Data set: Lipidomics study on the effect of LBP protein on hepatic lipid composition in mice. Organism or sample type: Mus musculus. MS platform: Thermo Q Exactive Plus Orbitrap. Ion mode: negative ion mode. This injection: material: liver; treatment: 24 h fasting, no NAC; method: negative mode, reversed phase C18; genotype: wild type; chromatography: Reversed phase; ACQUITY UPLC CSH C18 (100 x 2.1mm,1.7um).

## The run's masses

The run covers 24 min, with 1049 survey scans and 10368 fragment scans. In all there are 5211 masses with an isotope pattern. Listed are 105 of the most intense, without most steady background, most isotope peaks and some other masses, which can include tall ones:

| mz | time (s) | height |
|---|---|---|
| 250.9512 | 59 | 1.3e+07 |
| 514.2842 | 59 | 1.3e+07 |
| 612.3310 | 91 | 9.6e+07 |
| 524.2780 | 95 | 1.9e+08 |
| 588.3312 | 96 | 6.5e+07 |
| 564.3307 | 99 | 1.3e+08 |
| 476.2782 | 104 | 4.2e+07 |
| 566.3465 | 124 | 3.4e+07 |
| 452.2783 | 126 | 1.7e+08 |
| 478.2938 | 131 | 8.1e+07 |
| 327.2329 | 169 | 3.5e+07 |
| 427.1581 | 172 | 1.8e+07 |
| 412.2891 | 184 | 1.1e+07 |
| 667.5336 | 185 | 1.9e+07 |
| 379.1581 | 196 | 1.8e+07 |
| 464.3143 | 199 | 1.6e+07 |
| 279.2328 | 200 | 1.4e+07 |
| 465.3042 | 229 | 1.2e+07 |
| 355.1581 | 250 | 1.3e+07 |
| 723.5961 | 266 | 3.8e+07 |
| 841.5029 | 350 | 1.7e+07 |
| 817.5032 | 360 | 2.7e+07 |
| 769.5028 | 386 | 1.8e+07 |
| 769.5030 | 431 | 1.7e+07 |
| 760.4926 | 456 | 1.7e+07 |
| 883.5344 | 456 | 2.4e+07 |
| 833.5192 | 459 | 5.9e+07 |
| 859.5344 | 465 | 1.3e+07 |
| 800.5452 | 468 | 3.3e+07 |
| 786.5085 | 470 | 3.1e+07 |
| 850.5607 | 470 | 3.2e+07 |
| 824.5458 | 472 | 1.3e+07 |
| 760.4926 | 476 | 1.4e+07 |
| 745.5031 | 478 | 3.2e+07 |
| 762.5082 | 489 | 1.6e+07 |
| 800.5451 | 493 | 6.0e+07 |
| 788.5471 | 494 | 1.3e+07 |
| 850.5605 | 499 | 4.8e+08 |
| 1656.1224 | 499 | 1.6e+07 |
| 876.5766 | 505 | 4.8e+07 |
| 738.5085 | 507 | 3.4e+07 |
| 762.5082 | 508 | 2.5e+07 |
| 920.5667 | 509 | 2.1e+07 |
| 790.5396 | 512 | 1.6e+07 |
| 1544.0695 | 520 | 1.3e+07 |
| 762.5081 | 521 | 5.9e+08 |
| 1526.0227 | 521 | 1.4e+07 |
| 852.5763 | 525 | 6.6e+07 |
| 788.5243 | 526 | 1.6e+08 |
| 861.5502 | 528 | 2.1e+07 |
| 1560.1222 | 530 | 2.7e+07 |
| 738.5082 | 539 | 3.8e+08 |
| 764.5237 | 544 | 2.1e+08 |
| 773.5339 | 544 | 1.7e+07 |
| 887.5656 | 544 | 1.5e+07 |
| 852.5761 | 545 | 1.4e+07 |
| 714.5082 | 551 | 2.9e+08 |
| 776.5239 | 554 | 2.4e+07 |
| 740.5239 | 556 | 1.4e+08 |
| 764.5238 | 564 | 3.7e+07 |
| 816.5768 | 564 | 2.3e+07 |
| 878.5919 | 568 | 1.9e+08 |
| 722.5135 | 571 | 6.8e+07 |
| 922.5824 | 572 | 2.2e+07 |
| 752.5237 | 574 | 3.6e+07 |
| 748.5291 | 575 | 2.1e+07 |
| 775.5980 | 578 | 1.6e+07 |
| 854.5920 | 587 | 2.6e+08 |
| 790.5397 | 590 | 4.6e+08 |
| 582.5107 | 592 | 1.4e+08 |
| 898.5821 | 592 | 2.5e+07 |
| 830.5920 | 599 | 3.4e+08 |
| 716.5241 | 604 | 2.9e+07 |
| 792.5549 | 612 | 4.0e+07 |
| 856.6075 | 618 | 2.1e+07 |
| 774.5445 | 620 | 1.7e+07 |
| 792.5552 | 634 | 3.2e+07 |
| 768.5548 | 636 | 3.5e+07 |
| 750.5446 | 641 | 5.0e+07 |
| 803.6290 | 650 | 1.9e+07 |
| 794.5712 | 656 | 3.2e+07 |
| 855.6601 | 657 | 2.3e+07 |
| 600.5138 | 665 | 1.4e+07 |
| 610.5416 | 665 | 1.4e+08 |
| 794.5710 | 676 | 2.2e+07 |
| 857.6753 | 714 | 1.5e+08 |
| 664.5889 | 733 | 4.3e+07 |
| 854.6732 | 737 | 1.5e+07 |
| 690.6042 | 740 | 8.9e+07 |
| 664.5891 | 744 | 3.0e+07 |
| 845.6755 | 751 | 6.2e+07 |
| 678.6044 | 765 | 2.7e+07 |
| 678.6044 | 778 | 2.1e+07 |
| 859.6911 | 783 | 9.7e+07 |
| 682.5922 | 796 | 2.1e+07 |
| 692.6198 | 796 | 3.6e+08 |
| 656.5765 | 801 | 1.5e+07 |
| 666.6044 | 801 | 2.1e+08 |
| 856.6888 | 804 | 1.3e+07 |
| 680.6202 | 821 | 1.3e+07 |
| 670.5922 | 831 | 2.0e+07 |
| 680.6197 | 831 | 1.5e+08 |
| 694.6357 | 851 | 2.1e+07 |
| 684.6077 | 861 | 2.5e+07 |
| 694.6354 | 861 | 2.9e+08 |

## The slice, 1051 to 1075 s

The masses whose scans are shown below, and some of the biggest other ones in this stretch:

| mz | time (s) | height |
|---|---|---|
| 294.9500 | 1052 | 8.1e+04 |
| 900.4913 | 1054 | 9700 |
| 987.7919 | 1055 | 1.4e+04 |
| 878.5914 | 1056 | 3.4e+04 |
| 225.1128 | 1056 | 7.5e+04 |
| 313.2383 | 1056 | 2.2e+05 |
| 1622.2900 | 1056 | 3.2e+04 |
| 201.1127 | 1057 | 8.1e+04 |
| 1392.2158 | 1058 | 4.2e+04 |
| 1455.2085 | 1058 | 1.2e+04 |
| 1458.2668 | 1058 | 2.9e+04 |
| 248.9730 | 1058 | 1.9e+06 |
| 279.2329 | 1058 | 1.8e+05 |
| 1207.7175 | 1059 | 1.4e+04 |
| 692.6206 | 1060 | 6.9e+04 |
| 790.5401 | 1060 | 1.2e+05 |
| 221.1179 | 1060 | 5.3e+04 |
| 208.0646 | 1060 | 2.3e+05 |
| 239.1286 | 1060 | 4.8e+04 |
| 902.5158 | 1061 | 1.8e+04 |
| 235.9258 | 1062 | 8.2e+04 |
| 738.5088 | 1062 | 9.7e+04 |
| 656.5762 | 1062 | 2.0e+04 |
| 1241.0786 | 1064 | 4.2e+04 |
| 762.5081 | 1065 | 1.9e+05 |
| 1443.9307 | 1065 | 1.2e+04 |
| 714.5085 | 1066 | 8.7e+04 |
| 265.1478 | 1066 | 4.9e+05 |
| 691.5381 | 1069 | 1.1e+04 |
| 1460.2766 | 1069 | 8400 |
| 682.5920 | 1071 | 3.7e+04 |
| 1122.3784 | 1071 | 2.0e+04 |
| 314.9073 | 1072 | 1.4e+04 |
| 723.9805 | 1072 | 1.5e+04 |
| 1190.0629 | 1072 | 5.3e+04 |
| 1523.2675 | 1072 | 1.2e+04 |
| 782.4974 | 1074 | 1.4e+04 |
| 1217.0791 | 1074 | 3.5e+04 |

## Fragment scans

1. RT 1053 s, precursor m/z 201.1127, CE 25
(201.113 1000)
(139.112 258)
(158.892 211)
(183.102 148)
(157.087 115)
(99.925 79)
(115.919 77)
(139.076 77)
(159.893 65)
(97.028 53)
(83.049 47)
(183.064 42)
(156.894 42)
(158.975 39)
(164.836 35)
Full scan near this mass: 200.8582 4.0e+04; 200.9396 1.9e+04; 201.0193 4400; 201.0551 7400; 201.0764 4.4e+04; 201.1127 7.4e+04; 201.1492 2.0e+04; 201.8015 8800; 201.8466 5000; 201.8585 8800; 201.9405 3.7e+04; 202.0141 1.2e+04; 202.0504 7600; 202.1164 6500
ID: Tentative composition C10H17O4-. This scan alone may not settle the call. The spectrum may be mixed.

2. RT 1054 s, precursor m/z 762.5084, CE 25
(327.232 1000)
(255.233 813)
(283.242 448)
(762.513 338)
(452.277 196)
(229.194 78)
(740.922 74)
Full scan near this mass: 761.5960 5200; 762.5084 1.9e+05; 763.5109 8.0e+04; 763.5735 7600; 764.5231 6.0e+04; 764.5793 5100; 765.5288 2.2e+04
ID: Lipid PE 38:6 (C43H74NO8P, [M-H]-); chains and positions are not fixed. Confidence 0.95.
Assigned peaks:
  255.233 C16H31O2-
  283.242 C21H31-
  327.232 C22H31O2-
  452.277 C21H43NO7P-
  762.513 C43H73NO8P- (precursor)

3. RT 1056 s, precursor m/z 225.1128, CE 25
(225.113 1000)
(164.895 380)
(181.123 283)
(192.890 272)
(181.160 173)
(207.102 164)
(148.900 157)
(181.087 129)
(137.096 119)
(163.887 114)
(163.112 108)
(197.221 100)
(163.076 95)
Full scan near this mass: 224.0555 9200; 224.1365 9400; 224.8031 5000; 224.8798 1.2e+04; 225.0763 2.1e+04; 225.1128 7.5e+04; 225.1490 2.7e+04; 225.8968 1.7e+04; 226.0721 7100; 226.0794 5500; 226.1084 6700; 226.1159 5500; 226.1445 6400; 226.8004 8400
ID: Precursor loses H2O to 207.102, CO2 to 181.123.

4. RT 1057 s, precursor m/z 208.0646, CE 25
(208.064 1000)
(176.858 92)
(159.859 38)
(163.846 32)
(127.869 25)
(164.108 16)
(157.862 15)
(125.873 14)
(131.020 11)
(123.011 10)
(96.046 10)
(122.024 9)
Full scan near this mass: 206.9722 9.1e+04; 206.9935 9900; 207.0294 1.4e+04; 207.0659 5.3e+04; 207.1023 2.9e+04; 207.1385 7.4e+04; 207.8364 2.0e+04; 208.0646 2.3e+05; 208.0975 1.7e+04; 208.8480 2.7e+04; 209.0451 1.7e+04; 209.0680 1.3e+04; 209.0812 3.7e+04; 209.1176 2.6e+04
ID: Reads as inorganic or metal-containing ion. Confidence 0.80.

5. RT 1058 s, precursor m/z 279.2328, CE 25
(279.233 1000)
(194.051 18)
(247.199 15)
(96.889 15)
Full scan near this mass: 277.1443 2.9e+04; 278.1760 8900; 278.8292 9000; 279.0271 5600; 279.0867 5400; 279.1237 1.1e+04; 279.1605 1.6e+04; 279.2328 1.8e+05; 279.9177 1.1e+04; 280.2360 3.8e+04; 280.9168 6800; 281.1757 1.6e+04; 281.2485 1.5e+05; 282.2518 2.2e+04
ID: Tentative composition C18H31O2-. Possibly formed in the source.

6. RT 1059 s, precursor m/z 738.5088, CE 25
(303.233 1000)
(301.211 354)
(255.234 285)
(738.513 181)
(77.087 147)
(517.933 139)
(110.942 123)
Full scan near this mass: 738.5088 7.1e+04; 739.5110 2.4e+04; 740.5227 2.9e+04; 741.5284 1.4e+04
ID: The ion is C41H73NO8P-. This scan alone may not settle the call.

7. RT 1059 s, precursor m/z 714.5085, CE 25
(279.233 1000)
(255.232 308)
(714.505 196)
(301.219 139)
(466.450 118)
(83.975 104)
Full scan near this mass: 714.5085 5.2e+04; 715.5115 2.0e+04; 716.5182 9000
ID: Ion C39H73NO8P-, likely [M-H]- of C39H74NO8P; structure open. Confidence 0.98. Likely class: Glycerophospholipids.
Assigned peaks:
  255.232 C16H31O2-
  279.233 C18H31O2-
  714.505 C39H73NO8P- (precursor)

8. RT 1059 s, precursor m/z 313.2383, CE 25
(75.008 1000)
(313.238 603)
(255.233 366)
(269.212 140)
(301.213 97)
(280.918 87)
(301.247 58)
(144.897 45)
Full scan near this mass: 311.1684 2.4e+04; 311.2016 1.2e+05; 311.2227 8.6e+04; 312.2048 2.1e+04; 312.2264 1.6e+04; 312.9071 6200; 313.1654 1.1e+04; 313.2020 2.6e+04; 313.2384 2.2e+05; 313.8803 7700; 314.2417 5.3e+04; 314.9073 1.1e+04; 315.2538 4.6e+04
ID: Ion C18H33O4-, likely [M-H]- of C18H34O4; structure open.

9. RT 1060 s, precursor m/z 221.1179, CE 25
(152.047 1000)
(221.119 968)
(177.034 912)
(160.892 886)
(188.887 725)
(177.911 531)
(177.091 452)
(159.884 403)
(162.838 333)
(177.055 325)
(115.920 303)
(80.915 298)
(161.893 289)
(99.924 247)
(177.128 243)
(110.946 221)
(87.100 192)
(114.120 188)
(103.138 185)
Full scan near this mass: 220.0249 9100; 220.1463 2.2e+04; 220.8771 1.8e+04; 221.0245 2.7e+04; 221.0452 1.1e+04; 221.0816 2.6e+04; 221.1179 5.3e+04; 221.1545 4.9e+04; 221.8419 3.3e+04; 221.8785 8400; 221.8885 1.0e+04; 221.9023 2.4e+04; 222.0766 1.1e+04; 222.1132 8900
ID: Tentative composition C13H17O3-. The spectrum may be mixed.

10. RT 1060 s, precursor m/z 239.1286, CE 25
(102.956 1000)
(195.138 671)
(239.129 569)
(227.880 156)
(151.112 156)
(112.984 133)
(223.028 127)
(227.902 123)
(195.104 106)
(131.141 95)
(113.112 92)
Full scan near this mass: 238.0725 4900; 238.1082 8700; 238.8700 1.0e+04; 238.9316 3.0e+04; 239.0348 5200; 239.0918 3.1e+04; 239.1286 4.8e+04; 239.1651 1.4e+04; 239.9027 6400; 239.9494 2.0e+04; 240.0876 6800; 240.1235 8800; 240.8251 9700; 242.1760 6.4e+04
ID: Tentative composition C13H19O4-. This ion alone may not settle the call. The spectrum may be mixed.

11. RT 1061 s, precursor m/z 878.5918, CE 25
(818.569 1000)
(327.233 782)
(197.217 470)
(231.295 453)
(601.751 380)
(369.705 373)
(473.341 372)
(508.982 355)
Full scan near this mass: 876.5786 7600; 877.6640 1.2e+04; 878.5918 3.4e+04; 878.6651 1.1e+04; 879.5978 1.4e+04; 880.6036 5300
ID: Tentative composition C49H85NO10P-. Confidence 0.81.
Assigned peaks:
  327.233 C22H31O2-
  818.569 C47H81NO8P- (C2H4O2 lost)

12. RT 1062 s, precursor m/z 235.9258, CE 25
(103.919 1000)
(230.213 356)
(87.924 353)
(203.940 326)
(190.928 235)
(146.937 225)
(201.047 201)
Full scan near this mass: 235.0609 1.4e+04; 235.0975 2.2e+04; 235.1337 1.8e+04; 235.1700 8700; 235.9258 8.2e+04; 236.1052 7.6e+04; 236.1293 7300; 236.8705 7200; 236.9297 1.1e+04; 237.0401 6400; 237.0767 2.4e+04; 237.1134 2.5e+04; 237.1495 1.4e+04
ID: Reads as inorganic or metal-containing ion. Confidence 0.80. The spectrum may be mixed.

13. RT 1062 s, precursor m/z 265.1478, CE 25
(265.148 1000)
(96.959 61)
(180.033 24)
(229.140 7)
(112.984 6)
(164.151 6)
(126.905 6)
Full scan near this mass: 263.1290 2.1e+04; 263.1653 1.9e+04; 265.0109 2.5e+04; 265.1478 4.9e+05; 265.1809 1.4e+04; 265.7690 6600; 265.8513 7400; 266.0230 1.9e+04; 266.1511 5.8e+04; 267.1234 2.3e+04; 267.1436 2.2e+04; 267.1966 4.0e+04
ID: Tentative composition C12H25O4S-.

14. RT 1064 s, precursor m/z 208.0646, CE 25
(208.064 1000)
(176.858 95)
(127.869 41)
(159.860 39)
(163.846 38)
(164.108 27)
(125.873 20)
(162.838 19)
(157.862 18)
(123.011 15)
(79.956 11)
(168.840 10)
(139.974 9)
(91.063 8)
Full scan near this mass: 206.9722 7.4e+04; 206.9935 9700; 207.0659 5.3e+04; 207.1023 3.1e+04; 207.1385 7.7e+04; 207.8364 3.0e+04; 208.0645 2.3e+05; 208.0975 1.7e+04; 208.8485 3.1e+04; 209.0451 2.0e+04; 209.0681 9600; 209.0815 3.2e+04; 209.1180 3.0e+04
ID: Reads as inorganic or metal-containing ion. Confidence 0.80.

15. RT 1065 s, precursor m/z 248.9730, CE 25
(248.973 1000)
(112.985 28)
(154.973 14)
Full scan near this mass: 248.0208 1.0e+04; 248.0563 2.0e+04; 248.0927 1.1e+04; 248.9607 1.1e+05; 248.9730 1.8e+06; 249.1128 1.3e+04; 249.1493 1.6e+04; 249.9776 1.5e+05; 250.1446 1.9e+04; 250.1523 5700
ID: Reads as inorganic or metal-containing ion. This scan alone may not settle the call. Confidence 0.78.

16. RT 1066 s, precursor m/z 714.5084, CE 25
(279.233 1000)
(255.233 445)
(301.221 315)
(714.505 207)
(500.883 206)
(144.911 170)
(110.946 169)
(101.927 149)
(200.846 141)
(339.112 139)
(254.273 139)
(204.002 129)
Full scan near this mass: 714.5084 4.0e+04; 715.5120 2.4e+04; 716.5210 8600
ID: Ion C39H73NO8P-, likely [M-H]- of C39H74NO8P; structure open. Confidence 0.92. Likely class: Glycerophospholipids. This scan alone may not settle the call.
Assigned peaks:
  255.233 C16H31O2-
  279.233 C18H31O2-
  714.505 C39H73NO8P- (precursor)

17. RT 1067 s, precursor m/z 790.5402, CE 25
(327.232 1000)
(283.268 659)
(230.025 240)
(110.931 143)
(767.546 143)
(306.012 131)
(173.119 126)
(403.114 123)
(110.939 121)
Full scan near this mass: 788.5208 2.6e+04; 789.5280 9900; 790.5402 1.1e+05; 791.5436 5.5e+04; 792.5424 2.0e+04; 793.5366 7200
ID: Likely the lipid PE 40:6 (C45H78NO8P, [M-H]-).

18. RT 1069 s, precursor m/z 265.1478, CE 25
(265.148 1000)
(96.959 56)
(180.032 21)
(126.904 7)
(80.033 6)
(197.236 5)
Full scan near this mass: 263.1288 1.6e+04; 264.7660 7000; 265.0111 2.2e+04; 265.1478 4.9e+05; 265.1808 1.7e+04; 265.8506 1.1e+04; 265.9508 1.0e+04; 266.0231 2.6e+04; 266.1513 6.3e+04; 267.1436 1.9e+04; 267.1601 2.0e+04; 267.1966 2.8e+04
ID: Tentative composition C12H25O4S-. Confidence 0.52.
Assigned peaks:
  96.959 HO4S- (C12H24 lost)
  265.148 C12H25O4S- (precursor)

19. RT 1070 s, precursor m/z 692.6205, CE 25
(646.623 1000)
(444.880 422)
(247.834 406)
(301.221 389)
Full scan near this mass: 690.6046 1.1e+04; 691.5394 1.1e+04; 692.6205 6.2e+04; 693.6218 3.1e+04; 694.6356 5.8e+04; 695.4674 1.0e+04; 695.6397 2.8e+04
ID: The ion is C43H82NO5-. This scan alone may not settle the call. Much of the strong signal is not assigned to this ion.

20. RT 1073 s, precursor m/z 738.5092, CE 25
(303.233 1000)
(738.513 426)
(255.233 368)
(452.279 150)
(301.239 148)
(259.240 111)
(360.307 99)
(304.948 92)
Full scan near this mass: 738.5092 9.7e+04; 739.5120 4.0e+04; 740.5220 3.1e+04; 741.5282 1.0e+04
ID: Ion C41H73NO8P-, likely [M-H]- of C41H74NO8P; structure open. Confidence 0.98. Likely class: Glycerophospholipids.
Assigned peaks:
  255.233 C16H31O2-
  301.239 C17H33O4-
  303.233 C20H31O2-
  452.279 C21H43NO7P-
  738.513 C41H73NO8P- (precursor)

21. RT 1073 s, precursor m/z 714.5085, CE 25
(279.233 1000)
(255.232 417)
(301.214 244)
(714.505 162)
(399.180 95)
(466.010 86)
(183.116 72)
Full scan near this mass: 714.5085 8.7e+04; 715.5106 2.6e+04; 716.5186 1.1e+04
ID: Ion C39H73NO8P-, likely [M-H]- of C39H74NO8P; structure open. Confidence 0.98. Likely class: Glycerophospholipids.
Assigned peaks:
  183.116 C7H20O3P-
  255.232 C16H31O2-
  279.233 C18H31O2-
  714.505 C39H73NO8P- (precursor)

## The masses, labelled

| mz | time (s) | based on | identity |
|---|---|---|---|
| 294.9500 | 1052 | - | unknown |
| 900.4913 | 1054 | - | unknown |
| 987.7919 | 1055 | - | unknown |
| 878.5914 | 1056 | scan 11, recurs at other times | tentatively C49H85NO10P- (perhaps background, or a peak's tail) |
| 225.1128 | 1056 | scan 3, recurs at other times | unknown (perhaps background, or a peak's tail) |
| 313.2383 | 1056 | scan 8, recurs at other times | probably C18H34O4 [M-H]- (perhaps background, or a peak's tail) |
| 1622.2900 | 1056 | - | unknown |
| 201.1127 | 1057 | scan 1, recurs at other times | tentatively C10H17O4- (the spectrum may be mixed) (perhaps background, or a peak's tail) |
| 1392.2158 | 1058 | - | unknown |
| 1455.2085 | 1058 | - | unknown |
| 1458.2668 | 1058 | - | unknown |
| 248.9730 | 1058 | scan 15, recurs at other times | probably an inorganic or metal-containing ion (perhaps background, or a peak's tail) |
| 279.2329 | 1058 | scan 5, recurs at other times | tentatively C18H31O2- (perhaps background, or a peak's tail) |
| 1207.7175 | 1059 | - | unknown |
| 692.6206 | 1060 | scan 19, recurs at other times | probably C43H82NO5- (the spectrum may be mixed) (perhaps background, or a peak's tail) |
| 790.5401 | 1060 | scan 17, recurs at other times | likely PE 40:6, C45H78NO8P [M-H]- (perhaps background, or a peak's tail) |
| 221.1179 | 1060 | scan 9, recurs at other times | tentatively C13H17O3- (the spectrum may be mixed) (perhaps background, or a peak's tail) |
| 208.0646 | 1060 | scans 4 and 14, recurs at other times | probably an inorganic or metal-containing ion (perhaps background, or a peak's tail) |
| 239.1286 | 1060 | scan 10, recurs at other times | tentatively C13H19O4- (the spectrum may be mixed) (perhaps background, or a peak's tail) |
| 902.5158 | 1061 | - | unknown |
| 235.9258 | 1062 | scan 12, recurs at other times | probably an inorganic or metal-containing ion (perhaps background, or a peak's tail) |
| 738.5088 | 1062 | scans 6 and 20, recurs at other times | probably C41H74NO8P [M-H]- (perhaps background, or a peak's tail) |
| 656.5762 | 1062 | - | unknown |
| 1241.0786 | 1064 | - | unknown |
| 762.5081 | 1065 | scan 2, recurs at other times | PE 38:6, C43H74NO8P [M-H]- (perhaps background, or a peak's tail) |
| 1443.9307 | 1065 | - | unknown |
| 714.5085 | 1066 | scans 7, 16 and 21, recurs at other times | probably C39H74NO8P [M-H]- (perhaps background, or a peak's tail) |
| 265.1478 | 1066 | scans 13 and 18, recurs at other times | tentatively C12H25O4S- (perhaps background, or a peak's tail) |
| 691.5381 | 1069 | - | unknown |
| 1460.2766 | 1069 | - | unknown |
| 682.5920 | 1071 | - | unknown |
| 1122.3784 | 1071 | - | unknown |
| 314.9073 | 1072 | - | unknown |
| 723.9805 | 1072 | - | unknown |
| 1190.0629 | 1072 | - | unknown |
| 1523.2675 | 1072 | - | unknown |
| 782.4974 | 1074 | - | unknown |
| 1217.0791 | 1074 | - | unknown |